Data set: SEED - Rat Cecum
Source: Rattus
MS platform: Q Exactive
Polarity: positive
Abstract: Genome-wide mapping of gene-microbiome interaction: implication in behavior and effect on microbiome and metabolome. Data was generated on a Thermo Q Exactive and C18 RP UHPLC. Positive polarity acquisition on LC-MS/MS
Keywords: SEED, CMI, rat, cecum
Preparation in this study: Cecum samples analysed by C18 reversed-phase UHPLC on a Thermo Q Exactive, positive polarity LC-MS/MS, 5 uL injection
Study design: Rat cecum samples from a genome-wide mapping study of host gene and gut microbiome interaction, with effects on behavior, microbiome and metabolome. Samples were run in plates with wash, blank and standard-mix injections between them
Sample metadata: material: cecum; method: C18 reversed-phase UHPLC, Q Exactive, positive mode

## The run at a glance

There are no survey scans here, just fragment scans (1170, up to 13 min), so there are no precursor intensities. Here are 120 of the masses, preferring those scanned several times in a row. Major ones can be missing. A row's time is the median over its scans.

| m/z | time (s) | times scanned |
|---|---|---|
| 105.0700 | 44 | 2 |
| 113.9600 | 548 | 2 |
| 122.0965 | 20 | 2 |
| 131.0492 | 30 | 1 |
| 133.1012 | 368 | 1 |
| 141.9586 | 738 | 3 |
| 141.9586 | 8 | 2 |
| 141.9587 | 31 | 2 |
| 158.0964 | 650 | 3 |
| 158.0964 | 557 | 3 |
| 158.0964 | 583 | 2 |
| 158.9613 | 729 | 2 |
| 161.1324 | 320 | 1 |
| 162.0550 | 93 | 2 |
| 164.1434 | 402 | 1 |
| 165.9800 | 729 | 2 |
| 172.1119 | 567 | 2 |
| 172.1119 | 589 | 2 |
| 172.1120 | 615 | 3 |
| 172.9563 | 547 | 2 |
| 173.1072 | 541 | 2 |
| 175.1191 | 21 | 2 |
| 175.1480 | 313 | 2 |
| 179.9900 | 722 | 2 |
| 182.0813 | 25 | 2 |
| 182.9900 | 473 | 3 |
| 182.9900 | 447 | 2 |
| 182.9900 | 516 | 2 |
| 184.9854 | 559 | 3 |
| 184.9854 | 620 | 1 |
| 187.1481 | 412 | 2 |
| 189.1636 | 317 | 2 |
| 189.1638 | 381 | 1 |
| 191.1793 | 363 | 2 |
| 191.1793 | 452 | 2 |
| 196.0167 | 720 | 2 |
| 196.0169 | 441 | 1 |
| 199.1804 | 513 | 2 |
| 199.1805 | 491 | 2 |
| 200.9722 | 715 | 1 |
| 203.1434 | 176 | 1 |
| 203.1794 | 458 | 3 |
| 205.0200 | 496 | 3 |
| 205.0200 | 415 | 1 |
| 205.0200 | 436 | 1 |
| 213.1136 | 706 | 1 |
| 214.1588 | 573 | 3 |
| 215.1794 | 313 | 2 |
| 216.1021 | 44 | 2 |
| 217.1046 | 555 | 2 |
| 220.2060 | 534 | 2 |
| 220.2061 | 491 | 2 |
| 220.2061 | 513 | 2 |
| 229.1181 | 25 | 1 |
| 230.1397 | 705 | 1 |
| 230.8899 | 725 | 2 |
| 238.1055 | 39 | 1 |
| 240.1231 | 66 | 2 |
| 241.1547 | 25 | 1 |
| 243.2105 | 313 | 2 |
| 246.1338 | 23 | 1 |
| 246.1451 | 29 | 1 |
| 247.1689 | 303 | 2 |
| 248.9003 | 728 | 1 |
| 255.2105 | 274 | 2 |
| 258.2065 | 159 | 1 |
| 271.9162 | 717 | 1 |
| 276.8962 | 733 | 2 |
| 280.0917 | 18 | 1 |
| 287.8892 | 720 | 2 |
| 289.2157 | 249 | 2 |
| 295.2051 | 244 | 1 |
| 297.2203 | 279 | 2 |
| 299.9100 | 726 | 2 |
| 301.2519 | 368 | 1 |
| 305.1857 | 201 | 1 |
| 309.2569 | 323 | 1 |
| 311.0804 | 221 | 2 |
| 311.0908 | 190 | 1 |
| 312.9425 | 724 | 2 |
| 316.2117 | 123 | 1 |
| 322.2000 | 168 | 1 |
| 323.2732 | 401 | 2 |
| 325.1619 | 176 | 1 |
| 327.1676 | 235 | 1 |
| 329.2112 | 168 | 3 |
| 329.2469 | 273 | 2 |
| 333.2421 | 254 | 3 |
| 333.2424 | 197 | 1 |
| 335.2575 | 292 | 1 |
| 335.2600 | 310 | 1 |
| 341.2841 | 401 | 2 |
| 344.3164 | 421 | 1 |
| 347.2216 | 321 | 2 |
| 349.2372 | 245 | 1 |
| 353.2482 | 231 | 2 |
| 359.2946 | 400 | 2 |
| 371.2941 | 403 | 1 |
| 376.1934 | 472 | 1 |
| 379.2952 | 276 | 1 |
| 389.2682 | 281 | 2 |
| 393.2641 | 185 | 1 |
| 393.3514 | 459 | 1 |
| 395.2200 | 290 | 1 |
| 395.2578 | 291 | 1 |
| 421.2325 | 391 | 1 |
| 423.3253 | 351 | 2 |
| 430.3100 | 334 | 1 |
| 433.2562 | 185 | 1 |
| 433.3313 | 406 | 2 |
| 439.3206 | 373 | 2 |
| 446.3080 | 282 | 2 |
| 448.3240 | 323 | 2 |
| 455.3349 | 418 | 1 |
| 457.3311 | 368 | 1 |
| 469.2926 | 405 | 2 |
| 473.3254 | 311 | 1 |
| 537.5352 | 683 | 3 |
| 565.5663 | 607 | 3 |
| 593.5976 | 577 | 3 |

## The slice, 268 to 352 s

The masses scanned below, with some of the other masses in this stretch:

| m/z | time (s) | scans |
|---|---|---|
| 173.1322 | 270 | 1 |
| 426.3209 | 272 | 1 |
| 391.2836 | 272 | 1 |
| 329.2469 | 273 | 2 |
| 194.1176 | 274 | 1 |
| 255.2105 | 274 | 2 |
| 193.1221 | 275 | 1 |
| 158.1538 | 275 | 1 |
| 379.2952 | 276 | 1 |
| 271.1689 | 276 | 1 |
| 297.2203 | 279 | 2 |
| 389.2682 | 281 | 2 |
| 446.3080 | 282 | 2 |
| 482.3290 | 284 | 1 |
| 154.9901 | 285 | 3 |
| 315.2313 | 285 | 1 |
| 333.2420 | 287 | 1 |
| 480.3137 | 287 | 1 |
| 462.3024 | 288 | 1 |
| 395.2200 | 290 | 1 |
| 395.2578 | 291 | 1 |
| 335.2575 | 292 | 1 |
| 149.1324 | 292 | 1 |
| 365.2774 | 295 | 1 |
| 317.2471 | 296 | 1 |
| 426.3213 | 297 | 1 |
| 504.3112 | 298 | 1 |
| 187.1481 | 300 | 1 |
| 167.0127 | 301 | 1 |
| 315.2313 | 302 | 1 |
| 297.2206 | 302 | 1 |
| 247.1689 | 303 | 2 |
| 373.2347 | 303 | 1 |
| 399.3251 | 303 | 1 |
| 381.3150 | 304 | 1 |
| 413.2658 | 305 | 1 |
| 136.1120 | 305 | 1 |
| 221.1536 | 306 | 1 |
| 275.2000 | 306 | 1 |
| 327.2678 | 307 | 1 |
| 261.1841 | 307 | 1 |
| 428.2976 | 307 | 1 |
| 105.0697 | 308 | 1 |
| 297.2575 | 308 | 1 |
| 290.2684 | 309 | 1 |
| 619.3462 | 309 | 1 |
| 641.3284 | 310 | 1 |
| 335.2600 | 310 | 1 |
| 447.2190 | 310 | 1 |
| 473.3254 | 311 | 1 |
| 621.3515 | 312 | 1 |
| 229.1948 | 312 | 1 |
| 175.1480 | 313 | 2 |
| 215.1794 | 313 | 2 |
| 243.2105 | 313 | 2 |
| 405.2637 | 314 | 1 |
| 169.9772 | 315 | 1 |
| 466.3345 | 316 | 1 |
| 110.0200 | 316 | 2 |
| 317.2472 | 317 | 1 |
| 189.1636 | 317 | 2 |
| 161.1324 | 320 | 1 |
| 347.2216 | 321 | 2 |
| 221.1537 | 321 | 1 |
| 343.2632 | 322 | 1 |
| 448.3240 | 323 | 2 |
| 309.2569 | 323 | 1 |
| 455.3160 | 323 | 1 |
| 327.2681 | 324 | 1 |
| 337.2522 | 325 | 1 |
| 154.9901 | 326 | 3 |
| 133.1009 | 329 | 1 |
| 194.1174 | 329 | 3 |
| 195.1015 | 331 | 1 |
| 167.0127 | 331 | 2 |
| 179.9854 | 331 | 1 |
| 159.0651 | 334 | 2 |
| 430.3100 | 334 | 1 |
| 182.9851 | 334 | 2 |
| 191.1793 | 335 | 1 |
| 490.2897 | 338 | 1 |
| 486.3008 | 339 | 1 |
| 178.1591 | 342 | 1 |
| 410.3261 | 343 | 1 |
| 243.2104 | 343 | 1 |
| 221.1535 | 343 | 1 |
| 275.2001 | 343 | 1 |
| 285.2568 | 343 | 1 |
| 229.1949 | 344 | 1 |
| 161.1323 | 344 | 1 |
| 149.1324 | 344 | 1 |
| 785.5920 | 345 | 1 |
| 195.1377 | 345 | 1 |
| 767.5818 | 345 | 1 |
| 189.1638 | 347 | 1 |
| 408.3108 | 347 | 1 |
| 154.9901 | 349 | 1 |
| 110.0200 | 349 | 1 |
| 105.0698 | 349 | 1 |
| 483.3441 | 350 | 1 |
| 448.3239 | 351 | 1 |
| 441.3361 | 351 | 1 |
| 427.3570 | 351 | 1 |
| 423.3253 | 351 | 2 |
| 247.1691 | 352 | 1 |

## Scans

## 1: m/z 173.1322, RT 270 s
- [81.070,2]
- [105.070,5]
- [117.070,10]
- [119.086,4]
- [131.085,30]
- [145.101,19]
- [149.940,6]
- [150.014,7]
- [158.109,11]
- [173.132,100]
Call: Composition C13H17+; not identified further. (p = 1.00).
Fragment ions:
- 81.070 C6H9+ (C7H8 lost)
- 105.070 C8H9+ (C5H8 lost)
- 117.070 C9H9+ (C4H8 lost)
- 119.086 C9H11+ (C4H6 lost)
- 131.085 C10H11+ (C3H6 lost)
- 145.101 C11H13+ (C2H4 lost)
- 158.109 C12H14+•
- 173.132 C13H17+ precursor

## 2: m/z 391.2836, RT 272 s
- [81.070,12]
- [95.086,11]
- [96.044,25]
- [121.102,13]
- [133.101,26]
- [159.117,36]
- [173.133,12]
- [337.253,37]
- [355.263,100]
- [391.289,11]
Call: Composition C24H39O4+; not identified further. (p = 1.00).
Fragment ions:
- 81.070 C6H9+
- 95.086 C7H11+
- 121.102 C9H13+
- 133.101 C10H13+
- 159.117 C12H15+
- 173.133 C13H17+
- 337.253 C24H33O+ (3 H2O lost)
- 355.263 C24H35O2+ (2 H2O lost)

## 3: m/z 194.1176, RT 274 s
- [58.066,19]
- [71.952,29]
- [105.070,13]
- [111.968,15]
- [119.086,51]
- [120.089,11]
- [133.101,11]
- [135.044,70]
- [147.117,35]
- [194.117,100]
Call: Composition C11H16NO2+; not identified further. (p = 1.00).
Fragment ions:
- 58.066 C3H8N+
- 105.070 C8H9+ (C3H7NO2 lost)
- 119.086 C9H11+ (C2H5NO2 lost)
- 133.101 C10H13+ (CH3NO2 lost)
- 135.044 C8H7O2+ (C3H9N lost)
- 194.117 C11H16NO2+ precursor
Structure candidates for C11H16NO2 [M]+, most likely first:
- 38% (4-carboxyphenyl)methyl-trimethylazanium, C[N+](C)(C)Cc1ccc(C(=O)O)cc1
- 62% other

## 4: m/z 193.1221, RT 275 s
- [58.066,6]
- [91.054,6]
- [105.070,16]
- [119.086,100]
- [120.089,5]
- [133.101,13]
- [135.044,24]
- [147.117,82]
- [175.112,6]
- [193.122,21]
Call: Composition C12H17O2+; not identified further. (p = 1.00).
Fragment ions:
- 91.054 C7H7+
- 105.070 C8H9+ (C4H8O2 lost)
- 119.086 C9H11+ (C3H6O2 lost)
- 133.101 C10H13+ (C2H4O2 lost)
- 135.044 C8H7O2+ (C4H10 lost)
- 147.117 C11H15+ (CH2O2 lost)
- 175.112 C12H15O+ (H2O lost)
- 193.122 C12H17O2+ precursor

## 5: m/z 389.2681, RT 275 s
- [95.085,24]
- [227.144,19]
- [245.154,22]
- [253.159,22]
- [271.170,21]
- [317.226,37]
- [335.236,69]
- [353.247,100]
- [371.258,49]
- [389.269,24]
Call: Composition C24H37O4+; not identified further. (p = 1.00). Class: Steroids and steroid derivatives.
Fragment ions:
- 95.085 C7H11+
- 245.154 C16H21O2+
- 271.170 C18H23O2+
- 317.226 C24H29+
- 335.236 C24H31O+ (3 H2O lost)
- 353.247 C24H33O2+ (2 H2O lost)
- 371.258 C24H35O3+ (H2O lost)
- 389.269 C24H37O4+ precursor

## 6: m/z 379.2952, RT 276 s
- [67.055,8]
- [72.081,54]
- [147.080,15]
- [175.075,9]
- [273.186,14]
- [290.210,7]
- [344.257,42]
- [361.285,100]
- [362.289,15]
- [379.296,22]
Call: Likely formula C22H38N2O3 ([M+H]+, ion C22H39N2O3+). (p = 0.90).
Fragment ions:
- 67.055 C5H7+
- 72.081 C4H10N+
- 147.080 C10H11O+
- 175.075 C11H11O2+
- 290.210 C18H28NO2+ (C4H11NO lost)
- 344.257 C22H34NO2+ (H2O + NH3 lost)
- 361.285 C22H37N2O2+ (H2O lost)
- 379.296 C22H39N2O3+ precursor

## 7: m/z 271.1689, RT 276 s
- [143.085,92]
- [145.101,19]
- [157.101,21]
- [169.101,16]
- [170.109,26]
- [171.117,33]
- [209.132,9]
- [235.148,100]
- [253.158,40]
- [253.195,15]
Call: Composition C18H23O2+; not identified further. (p = 0.99).
Fragment ions:
- 143.085 C11H11+
- 145.101 C11H13+
- 157.101 C12H13+
- 169.101 C13H13+
- 170.109 C13H14+•
- 171.117 C13H15+
- 209.132 C16H17+ (C2H6O2 lost)
- 235.148 C18H19+ (2 H2O lost)
- 253.158 C18H21O+ (H2O lost)

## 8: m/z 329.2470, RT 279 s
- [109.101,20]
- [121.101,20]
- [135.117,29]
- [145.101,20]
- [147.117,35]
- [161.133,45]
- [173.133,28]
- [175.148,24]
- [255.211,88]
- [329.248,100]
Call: Composition C22H33O2+; not identified further. (p = 1.00). Class: Steroids and steroid derivatives.
Fragment ions:
- 109.101 C8H13+
- 121.101 C9H13+
- 135.117 C10H15+
- 145.101 C11H13+
- 147.117 C11H15+
- 161.133 C12H17+
- 173.133 C13H17+
- 175.148 C13H19+
- 255.211 C19H27+ (C3H6O2 lost)
- 329.248 C22H33O2+ precursor

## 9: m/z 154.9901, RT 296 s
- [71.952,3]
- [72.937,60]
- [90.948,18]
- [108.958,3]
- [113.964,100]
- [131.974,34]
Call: Reads as inorganic or metal-containing ion. (p = 0.80)

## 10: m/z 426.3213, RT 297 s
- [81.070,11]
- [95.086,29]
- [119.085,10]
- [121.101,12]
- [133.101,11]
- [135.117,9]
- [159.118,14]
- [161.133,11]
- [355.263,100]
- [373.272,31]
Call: Tentatively Muricholic acid, CC(CCC(=O)O)C1CCC2C3C(O)C(O)C4CC(O)CCC4(C)C3CCC12C (C24H40O5, [M+NH4]+). (p = 0.67).
Fragment ions:
- 81.070 C6H9+
- 95.086 C7H11+
- 119.085 C9H11+
- 121.101 C9H13+
- 133.101 C10H13+
- 135.117 C10H15+
- 159.118 C12H15+
- 161.133 C12H17+
- 355.263 C24H35O2+
Structure candidates for C24H40O5 [M+NH4]+, most likely first:
- 67% Muricholic acid, CC(CCC(=O)O)C1CCC2C3C(O)C(O)C4CC(O)CCC4(C)C3CCC12C
- 5% CC(CCC(=O)O)C1CCC2C3C(O)CC4CC(O)CCC4(C)C3C(O)CC12C
- 28% other

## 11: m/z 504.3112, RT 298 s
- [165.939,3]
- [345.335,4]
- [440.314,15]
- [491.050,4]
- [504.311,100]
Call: Tentative composition C27H47NNaO4S+. (p = 0.70).
Fragment ions:
- 345.335 C21H45O3+
- 440.314 C26H43NNaO3+ (CH4OS lost)
- 504.311 C27H47NNaO4S+ precursor

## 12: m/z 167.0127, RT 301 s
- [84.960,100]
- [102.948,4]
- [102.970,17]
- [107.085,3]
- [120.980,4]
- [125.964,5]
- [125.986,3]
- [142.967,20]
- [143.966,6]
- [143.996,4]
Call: Reads as inorganic or metal-containing ion. (p = 0.80)

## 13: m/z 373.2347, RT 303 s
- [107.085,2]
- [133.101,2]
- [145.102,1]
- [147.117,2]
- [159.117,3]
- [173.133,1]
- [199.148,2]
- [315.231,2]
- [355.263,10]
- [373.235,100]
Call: Tentative composition C21H34NaO4+. (p = 0.50).
Fragment ions:
- 107.085 C8H11+
- 133.101 C10H13+
- 145.102 C11H13+
- 147.117 C11H15+
- 159.117 C12H15+
- 173.133 C13H17+
- 199.148 C15H19+
- 373.235 C21H34NaO4+ precursor
Structure candidates for C21H34O4 [M+Na]+, most likely first:
- 38% Tetrahydrocorticosterone, CC12CC(O)C3C(CCC4CC(O)CCC43C)C1CCC2C(=O)CO
- 62% other

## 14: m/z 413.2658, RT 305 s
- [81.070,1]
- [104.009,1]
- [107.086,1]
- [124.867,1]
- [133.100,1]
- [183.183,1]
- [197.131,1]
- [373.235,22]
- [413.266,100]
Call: Tentative composition C24H38NaO4+. (p = 0.83).
Fragment ions:
- 81.070 C6H9+
- 373.235 C21H34NaO4+ (C3H4 lost)
- 413.266 C24H38NaO4+ precursor

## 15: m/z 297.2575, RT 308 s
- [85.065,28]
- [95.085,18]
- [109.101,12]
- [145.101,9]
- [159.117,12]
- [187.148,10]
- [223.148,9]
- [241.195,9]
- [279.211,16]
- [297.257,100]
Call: Tentative composition C22H33+. A better scan would help confirm this. (p = 0.89).
Fragment ions:
- 95.085 C7H11+
- 109.101 C8H13+
- 145.101 C11H13+
- 159.117 C12H15+
- 187.148 C14H19+
- 241.195 C18H25+ (C4H8 lost)
- 297.257 C22H33+ precursor
Structure candidates for C22H36O2 [M+H-2H2O]+, most likely first:
- 14% Ganaxolone, CC(=O)C1CCC2C3CCC4CC(C)(O)CCC4(C)C3CCC12C
- 86% other

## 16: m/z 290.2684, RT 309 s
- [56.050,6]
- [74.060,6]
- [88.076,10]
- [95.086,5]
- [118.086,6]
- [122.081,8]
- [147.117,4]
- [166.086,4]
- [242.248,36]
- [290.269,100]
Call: Likely formula C16H35NO3 ([M+H]+, ion C16H36NO3+). (p = 0.86). Class: Organonitrogen compounds.
Fragment ions:
- 56.050 C3H6N+
- 74.060 C3H8NO+
- 88.076 C4H10NO+
- 95.086 C7H11+
- 118.086 C5H12NO2+
- 122.081 C4H12NO3+
- 147.117 C11H15+
- 242.248 C15H32NO+ (CH4O2 lost)
- 290.269 C16H36NO3+ precursor
Structure candidates for C16H35NO3 [M+H]+, most likely first:
- 49% N,N-bis(2-hydroxyethyl)dodecan-1-amine oxide, CCCCCCCCCCCC[N+]([O-])(CCO)CCO
- 51% other

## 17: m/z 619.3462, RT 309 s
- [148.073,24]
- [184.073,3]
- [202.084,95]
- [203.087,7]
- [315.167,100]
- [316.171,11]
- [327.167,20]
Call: Likely Stercobilinogen, CCC1C(=O)NC(Cc2[nH]c(Cc3[nH]c(CC4NC(=O)C(C)C4CC)c(C)c3CCC(=O)O)c(CCC(=O)O)c2C)C1C (C33H48N4O6, [M+Na]+). (p = 0.77).
Fragment ions:
- 148.073 C7H11NNaO+
- 202.084 C10H13NNaO2+
Structure candidates for C33H48N4O6 [M+Na]+, most likely first:
- 77% Stercobilinogen, CCC1C(=O)NC(Cc2[nH]c(Cc3[nH]c(CC4NC(=O)C(C)C4CC)c(C)c3CCC(=O)O)c(CCC(=O)O)c2C)C1C
- 23% other

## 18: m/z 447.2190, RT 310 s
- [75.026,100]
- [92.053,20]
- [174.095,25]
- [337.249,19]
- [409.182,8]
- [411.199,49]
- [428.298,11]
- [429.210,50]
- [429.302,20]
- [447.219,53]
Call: Precursor loses 2 H2O to 411.199. No formula scored well. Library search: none.

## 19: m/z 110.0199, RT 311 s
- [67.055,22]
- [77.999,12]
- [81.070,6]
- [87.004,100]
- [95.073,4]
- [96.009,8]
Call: Reads as inorganic or metal-containing ion. A better scan would help confirm this. (p = 0.90)

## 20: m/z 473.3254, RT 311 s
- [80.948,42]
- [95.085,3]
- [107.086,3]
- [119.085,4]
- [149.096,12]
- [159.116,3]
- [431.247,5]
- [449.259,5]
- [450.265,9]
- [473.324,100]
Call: Composition C29H45O5+; not identified further. A better scan would help confirm this.

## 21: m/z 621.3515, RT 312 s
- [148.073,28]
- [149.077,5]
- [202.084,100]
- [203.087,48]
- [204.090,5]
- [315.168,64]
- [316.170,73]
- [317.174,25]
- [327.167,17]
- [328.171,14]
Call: Tentative composition C33H48N4NaO6+. The selected precursor is its M+2 isotope peak. (p = 0.60)

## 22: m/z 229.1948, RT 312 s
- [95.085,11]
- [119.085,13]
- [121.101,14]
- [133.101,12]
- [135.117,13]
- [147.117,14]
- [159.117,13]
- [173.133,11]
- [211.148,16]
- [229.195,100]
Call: Composition C17H25+; not identified further. (p = 0.99).
Fragment ions:
- 95.085 C7H11+
- 119.085 C9H11+
- 121.101 C9H13+
- 133.101 C10H13+ (C7H12 lost)
- 135.117 C10H15+ (C7H10 lost)
- 147.117 C11H15+ (C6H10 lost)
- 159.117 C12H15+ (C5H10 lost)
- 173.133 C13H17+ (C4H8 lost)
- 229.195 C17H25+ precursor

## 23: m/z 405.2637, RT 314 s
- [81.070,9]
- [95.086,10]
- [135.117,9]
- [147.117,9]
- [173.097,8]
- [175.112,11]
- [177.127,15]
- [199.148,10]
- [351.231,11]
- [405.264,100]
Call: Tentatively 6,7-diketolithocholic acid, CC(CCC(=O)O)C1CCC2C3C(=O)C(=O)C4CC(O)CCC4(C)C3CCC12C or a related isomer (C24H36O5, [M+H]+). (p = 0.57). Class: Steroids and steroid derivatives.
Fragment ions:
- 81.070 C6H9+
- 95.086 C7H11+
- 135.117 C10H15+
- 147.117 C11H15+
- 173.097 C12H13O+
- 175.112 C12H15O+
- 177.127 C12H17O+
- 199.148 C15H19+
- 351.231 C24H31O2+ (3 H2O lost)
- 405.264 C24H37O5+ precursor
Structure candidates for C24H36O5 [M+H]+, most likely first:
- 19% 6,7-diketolithocholic acid, CC(CCC(=O)O)C1CCC2C3C(=O)C(=O)C4CC(O)CCC4(C)C3CCC12C
- 7% 2beta,3beta-Dihydroxy-6-oxo-5alpha-chol-7-en-24-oic acid, CC(CCC(=O)O)C1CCC2C3=CC(=O)C4CC(O)C(O)CC4(C)C3CCC21C
- 74% other

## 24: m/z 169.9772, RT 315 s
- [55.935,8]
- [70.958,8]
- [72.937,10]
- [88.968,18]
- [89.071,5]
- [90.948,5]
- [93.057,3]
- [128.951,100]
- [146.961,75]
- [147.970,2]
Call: Reads as inorganic or metal-containing ion. (p = 0.80)

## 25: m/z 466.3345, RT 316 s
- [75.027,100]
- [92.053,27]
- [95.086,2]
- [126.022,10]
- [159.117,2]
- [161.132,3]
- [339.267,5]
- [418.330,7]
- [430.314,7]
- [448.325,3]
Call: Tentatively CSCCNC(=O)CCC(C)C1CCC2C3CCC4CC(O)CCC4(C)C3CC(O)C12C or a related isomer (C27H47NO3S, [M+H]+). (p = 0.52). Class: Steroids and steroid derivatives.
Fragment ions:
- 75.027 C3H7S+
- 92.053 C3H10NS+
- 126.022 C2H8NO3S+
- 339.267 C24H35O+
- 418.330 C26H44NO3+ (CH4S lost)
- 430.314 C27H44NOS+ (2 H2O lost)
Structure candidates for C27H47NO3S [M+H]+, most likely first:
- 24% CSCCNC(=O)CCC(C)C1CCC2C3CCC4CC(O)CCC4(C)C3CC(O)C12C
- 19% CSCCNC(=O)CCC(C)C1CCC2C3C(O)CC4CC(O)CCC4(C)C3CCC12C
- 57% other

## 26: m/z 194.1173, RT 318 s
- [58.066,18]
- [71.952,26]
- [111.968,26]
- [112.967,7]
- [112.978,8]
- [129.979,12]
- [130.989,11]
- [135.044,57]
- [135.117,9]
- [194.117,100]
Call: Likely formula C11H16NO2 ([M]+, ion C11H16NO2+).

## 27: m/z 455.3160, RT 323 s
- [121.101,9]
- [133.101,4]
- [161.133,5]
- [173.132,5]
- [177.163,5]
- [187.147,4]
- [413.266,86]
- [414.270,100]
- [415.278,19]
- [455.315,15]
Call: Composition C29H43O4+; not identified further. A better scan would help confirm this. Much of the strong signal is not assigned to this ion.

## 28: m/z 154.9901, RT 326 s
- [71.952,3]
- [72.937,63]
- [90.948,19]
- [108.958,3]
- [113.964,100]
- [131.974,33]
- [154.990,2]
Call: Reads as inorganic or metal-containing ion. (p = 0.80)

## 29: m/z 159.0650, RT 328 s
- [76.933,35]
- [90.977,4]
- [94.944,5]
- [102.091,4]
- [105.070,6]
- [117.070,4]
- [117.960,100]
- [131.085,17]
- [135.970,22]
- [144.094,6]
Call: Reads as inorganic or metal-containing ion. A better scan would help confirm this. (p = 0.78)

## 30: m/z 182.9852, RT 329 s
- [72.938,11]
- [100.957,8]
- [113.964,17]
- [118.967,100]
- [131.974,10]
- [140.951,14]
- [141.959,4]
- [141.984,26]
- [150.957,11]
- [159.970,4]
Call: Reads as inorganic or metal-containing ion. (p = 0.80)

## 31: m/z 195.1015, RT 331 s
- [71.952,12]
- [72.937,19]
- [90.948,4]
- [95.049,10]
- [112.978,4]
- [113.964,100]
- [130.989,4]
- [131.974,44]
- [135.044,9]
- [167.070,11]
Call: Likely formula C11H14O3 ([M+H]+, ion C11H15O3+). Much of the strong signal is not assigned to this ion.

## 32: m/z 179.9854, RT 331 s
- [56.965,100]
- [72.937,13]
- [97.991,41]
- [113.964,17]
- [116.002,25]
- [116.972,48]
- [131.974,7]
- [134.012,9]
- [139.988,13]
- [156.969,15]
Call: Reads as inorganic or metal-containing ion. (p = 0.80)

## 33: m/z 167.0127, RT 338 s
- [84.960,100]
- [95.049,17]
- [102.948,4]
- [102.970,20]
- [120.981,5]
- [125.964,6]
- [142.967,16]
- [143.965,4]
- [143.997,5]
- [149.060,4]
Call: Reads as inorganic or metal-containing ion. (p = 0.80)

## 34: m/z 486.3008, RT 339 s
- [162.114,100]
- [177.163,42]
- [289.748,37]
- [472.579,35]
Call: Tentative composition C27H45NNaO3S+. This ion alone may not settle the call.

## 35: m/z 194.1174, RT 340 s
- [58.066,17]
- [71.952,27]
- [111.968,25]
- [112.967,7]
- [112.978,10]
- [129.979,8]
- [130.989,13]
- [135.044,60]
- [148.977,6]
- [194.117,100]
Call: Likely formula C11H16NO2 ([M]+, ion C11H16NO2+).

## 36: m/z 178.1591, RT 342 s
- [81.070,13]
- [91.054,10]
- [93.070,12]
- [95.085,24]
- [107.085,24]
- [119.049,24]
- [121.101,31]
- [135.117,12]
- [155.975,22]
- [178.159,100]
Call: Tentative composition C12H20N+. (p = 0.75).
Fragment ions:
- 81.070 C6H9+ (C6H11N lost)
- 91.054 C7H7+ (C5H13N lost)
- 93.070 C7H9+ (C5H11N lost)
- 95.085 C7H11+ (C5H9N lost)
- 107.085 C8H11+ (C4H9N lost)
- 121.101 C9H13+ (C3H7N lost)
- 135.117 C10H15+ (C2H5N lost)
- 178.159 C12H20N+ precursor

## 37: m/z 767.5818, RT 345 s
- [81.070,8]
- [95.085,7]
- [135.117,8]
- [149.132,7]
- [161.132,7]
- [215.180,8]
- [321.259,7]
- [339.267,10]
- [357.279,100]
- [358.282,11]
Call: Tentatively CC(CCC(=O)OC1CCC2(C)C(CCC3C2CC(O)C2(C)C(C(C)CCC(=O)O)CCC32)C1)C1CCC2C3CCC4CC(O)CCC4(C)C3CC(O)C12C or a related isomer (C48H78O7, [M+H]+). (p = 0.51). Class: Steroids and steroid derivatives.
Fragment ions:
- 81.070 C6H9+
- 95.085 C7H11+
- 135.117 C10H15+
- 149.132 C11H17+
- 161.132 C12H17+
- 215.180 C16H23+
- 321.259 C24H33+
- 357.279 C24H37O2+

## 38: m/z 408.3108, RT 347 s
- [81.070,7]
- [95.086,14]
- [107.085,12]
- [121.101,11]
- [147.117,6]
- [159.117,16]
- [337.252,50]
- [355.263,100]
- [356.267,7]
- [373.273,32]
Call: Tentatively 7alpha-hydroxy-3-oxo-5beta-cholan-24-oate, CC(CCC(=O)O)C1CCC2C3C(O)CC4CC(=O)CCC4(C)C3CCC12C or a related isomer (C24H38O4, [M+NH4]+). (p = 0.67). Class: Steroids and steroid derivatives.
Fragment ions:
- 81.070 C6H9+
- 95.086 C7H11+
- 107.085 C8H11+
- 121.101 C9H13+
- 147.117 C11H15+
- 159.117 C12H15+
- 337.252 C24H33O+
- 355.263 C24H35O2+ (2 H2O + NH3 lost)
- 373.273 C24H37O3+ (H2O + NH3 lost)

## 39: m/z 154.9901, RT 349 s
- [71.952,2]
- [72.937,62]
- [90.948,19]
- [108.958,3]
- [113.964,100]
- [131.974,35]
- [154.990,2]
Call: Reads as inorganic or metal-containing ion. (p = 0.80)

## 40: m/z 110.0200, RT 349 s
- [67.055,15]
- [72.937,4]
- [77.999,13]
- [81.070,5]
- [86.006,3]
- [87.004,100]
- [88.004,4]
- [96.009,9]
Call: No formula scored well. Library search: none.

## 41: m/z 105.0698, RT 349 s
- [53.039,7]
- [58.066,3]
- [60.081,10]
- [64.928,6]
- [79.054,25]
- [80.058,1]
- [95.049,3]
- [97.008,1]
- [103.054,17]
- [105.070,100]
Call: Composition C8H9+; not identified further.

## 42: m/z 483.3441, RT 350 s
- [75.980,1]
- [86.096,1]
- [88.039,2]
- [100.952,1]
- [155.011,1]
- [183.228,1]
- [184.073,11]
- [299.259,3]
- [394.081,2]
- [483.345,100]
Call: By mass alone: 88.039 C3H6NO2+, 86.096 C5H12N+. No formula scored well. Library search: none.

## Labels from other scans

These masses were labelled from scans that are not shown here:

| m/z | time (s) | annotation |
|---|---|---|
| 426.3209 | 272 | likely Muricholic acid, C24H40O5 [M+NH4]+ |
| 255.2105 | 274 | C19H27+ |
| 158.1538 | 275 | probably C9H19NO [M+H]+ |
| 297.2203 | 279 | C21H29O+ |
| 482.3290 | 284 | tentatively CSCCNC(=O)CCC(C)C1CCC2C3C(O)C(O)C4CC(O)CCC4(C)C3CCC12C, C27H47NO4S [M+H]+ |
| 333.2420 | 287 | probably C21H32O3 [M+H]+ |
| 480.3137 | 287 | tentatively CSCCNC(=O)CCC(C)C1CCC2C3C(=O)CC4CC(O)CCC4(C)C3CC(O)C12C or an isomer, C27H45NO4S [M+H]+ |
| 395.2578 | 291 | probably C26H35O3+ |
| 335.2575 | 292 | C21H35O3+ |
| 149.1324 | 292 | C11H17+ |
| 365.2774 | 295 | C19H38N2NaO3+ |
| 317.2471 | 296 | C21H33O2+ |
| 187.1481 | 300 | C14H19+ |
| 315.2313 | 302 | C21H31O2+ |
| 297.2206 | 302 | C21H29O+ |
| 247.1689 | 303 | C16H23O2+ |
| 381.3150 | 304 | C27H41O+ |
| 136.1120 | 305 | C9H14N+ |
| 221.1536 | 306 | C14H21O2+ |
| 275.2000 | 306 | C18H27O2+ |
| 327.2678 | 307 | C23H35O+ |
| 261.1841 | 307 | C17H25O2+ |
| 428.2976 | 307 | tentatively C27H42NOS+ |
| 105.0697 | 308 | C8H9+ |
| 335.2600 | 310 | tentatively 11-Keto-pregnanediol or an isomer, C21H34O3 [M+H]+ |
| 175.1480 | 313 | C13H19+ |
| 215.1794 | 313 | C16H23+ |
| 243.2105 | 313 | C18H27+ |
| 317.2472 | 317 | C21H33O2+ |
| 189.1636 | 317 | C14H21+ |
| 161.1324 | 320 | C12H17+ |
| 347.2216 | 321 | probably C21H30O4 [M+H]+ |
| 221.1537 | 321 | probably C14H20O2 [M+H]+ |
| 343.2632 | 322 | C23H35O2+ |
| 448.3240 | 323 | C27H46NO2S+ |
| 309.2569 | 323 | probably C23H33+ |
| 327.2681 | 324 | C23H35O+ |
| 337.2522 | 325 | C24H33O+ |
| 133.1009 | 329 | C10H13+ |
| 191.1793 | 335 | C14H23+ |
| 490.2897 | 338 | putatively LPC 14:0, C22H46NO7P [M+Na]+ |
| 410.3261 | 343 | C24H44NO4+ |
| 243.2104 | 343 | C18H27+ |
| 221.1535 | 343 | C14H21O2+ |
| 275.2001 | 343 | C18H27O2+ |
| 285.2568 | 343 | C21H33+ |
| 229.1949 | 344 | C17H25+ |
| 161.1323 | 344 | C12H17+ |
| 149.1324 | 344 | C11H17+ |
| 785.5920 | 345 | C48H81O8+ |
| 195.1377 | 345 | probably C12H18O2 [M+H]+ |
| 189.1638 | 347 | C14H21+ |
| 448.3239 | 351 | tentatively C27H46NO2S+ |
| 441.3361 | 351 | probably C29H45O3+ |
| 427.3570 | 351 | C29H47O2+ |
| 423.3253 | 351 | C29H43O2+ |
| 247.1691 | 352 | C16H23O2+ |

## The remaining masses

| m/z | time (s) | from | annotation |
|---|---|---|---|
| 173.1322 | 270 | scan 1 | C13H17+ |
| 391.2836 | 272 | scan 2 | C24H39O4+ |
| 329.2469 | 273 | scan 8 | C22H33O2+ |
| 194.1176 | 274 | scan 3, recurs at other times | C11H16NO2+ (perhaps background, or a peak's tail) |
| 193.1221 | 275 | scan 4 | C12H17O2+ |
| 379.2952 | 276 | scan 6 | probably C22H38N2O3 [M+H]+ |
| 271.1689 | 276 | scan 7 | C18H23O2+ |
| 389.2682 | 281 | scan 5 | C24H37O4+ |
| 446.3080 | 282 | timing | probably [M+H-2H2O]+ of the molecule that gives 482.3290 (C27H47NO4S) |
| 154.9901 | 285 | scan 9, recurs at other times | probably an inorganic or metal-containing ion (perhaps background, or a peak's tail) |
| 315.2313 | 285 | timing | probably [M+H-H2O]+ of the molecule that gives 333.2420 (C21H32O3) |
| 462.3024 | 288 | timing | probably [M+H-H2O]+ of the molecule that gives 480.3137 (C27H45NO4S) |
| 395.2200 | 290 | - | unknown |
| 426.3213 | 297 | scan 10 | tentatively Muricholic acid, C24H40O5 [M+NH4]+ |
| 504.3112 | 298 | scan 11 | tentatively C27H47NNaO4S+ |
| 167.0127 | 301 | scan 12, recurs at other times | probably an inorganic or metal-containing ion (perhaps background, or a peak's tail) |
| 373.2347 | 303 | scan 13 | tentatively C21H34NaO4+ |
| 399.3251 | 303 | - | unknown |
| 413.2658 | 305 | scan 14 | tentatively C24H38NaO4+ |
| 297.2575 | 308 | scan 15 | tentatively C22H33+ |
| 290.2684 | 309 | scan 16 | probably C16H35NO3 [M+H]+ |
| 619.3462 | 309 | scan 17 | likely Stercobilinogen, C33H48N4O6 [M+Na]+ |
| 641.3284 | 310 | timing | probably [M+2Na-H]+ of the molecule that gives 619.3462 (likely Stercobilinogen) |
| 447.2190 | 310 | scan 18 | unknown |
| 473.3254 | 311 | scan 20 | probably C29H45O5+ |
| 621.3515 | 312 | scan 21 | perhaps an isotope peak of C33H48N4NaO6+ |
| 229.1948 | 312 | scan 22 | C17H25+ |
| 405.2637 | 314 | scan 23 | tentatively 6,7-diketolithocholic acid or an isomer, C24H36O5 [M+H]+ |
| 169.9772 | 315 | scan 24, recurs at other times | probably an inorganic or metal-containing ion (perhaps background, or a peak's tail) |
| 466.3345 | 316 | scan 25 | tentatively CSCCNC(=O)CCC(C)C1CCC2C3CCC4CC(O)CCC4(C)C3CC(O)C12C or an isomer, C27H47NO3S [M+H]+ |
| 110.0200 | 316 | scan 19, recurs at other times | probably an inorganic or metal-containing ion (perhaps background, or a peak's tail) |
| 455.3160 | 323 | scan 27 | probably C29H43O4+ (the spectrum may be mixed) |
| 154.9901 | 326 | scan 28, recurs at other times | probably an inorganic or metal-containing ion (perhaps background, or a peak's tail) |
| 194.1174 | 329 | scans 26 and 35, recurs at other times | probably C11H16NO2 [M]+ (perhaps background, or a peak's tail) |
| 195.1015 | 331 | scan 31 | probably C11H14O3 [M+H]+ (the spectrum may be mixed) |
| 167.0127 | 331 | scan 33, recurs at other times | probably an inorganic or metal-containing ion (perhaps background, or a peak's tail) |
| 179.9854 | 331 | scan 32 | probably an inorganic or metal-containing ion |
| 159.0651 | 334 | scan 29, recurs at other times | probably an inorganic or metal-containing ion (perhaps background, or a peak's tail) |
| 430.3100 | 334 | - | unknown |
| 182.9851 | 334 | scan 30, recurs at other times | probably an inorganic or metal-containing ion (perhaps background, or a peak's tail) |
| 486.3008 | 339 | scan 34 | tentatively C27H45NNaO3S+ |
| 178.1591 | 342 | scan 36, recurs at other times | tentatively C12H20N+ (perhaps background, or a peak's tail) |
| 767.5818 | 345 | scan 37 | tentatively CC(CCC(=O)OC1CCC2(C)C(CCC3C2CC(O)C2(C)C(C(C)CCC(=O)O)CCC32)C1)C1CCC2C3CCC4CC(O)CCC4(C)C3CC(O)C12C or an isomer, C48H78O7 [M+H]+ |
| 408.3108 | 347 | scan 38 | tentatively 7alpha-hydroxy-3-oxo-5beta-cholan-24-oate or an isomer, C24H38O4 [M+NH4]+ |
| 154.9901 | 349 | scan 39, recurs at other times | probably an inorganic or metal-containing ion (perhaps background, or a peak's tail) |
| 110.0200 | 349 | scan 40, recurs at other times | unknown (perhaps background, or a peak's tail) |
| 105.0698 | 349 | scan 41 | probably C8H9+ |
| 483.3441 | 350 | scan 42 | unknown |

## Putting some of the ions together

- At 284 s, 2 masses probably come from one molecule, tentatively CSCCNC(=O)CCC(C)C1CCC2C3C(O)C(O)C4CC(O)CCC4(C)C3CCC12C (C27H47NO4S): 482.3290 [M+H]+ and 446.3080 [M+H-2H2O]+.
- At 287 s, 2 masses probably come from one molecule, C21H32O3: 333.2420 [M+H]+ and 315.2313 [M+H-H2O]+.
- At 287 s, 2 masses probably come from one molecule, tentatively CSCCNC(=O)CCC(C)C1CCC2C3C(=O)CC4CC(O)CCC4(C)C3CC(O)C12C or an isomer (C27H45NO4S): 480.3137 [M+H]+ and 462.3024 [M+H-H2O]+.
- At 309 s, 2 masses probably come from one molecule, likely Stercobilinogen (C33H48N4O6): 619.3462 [M+Na]+ and 641.3284 [M+2Na-H]+.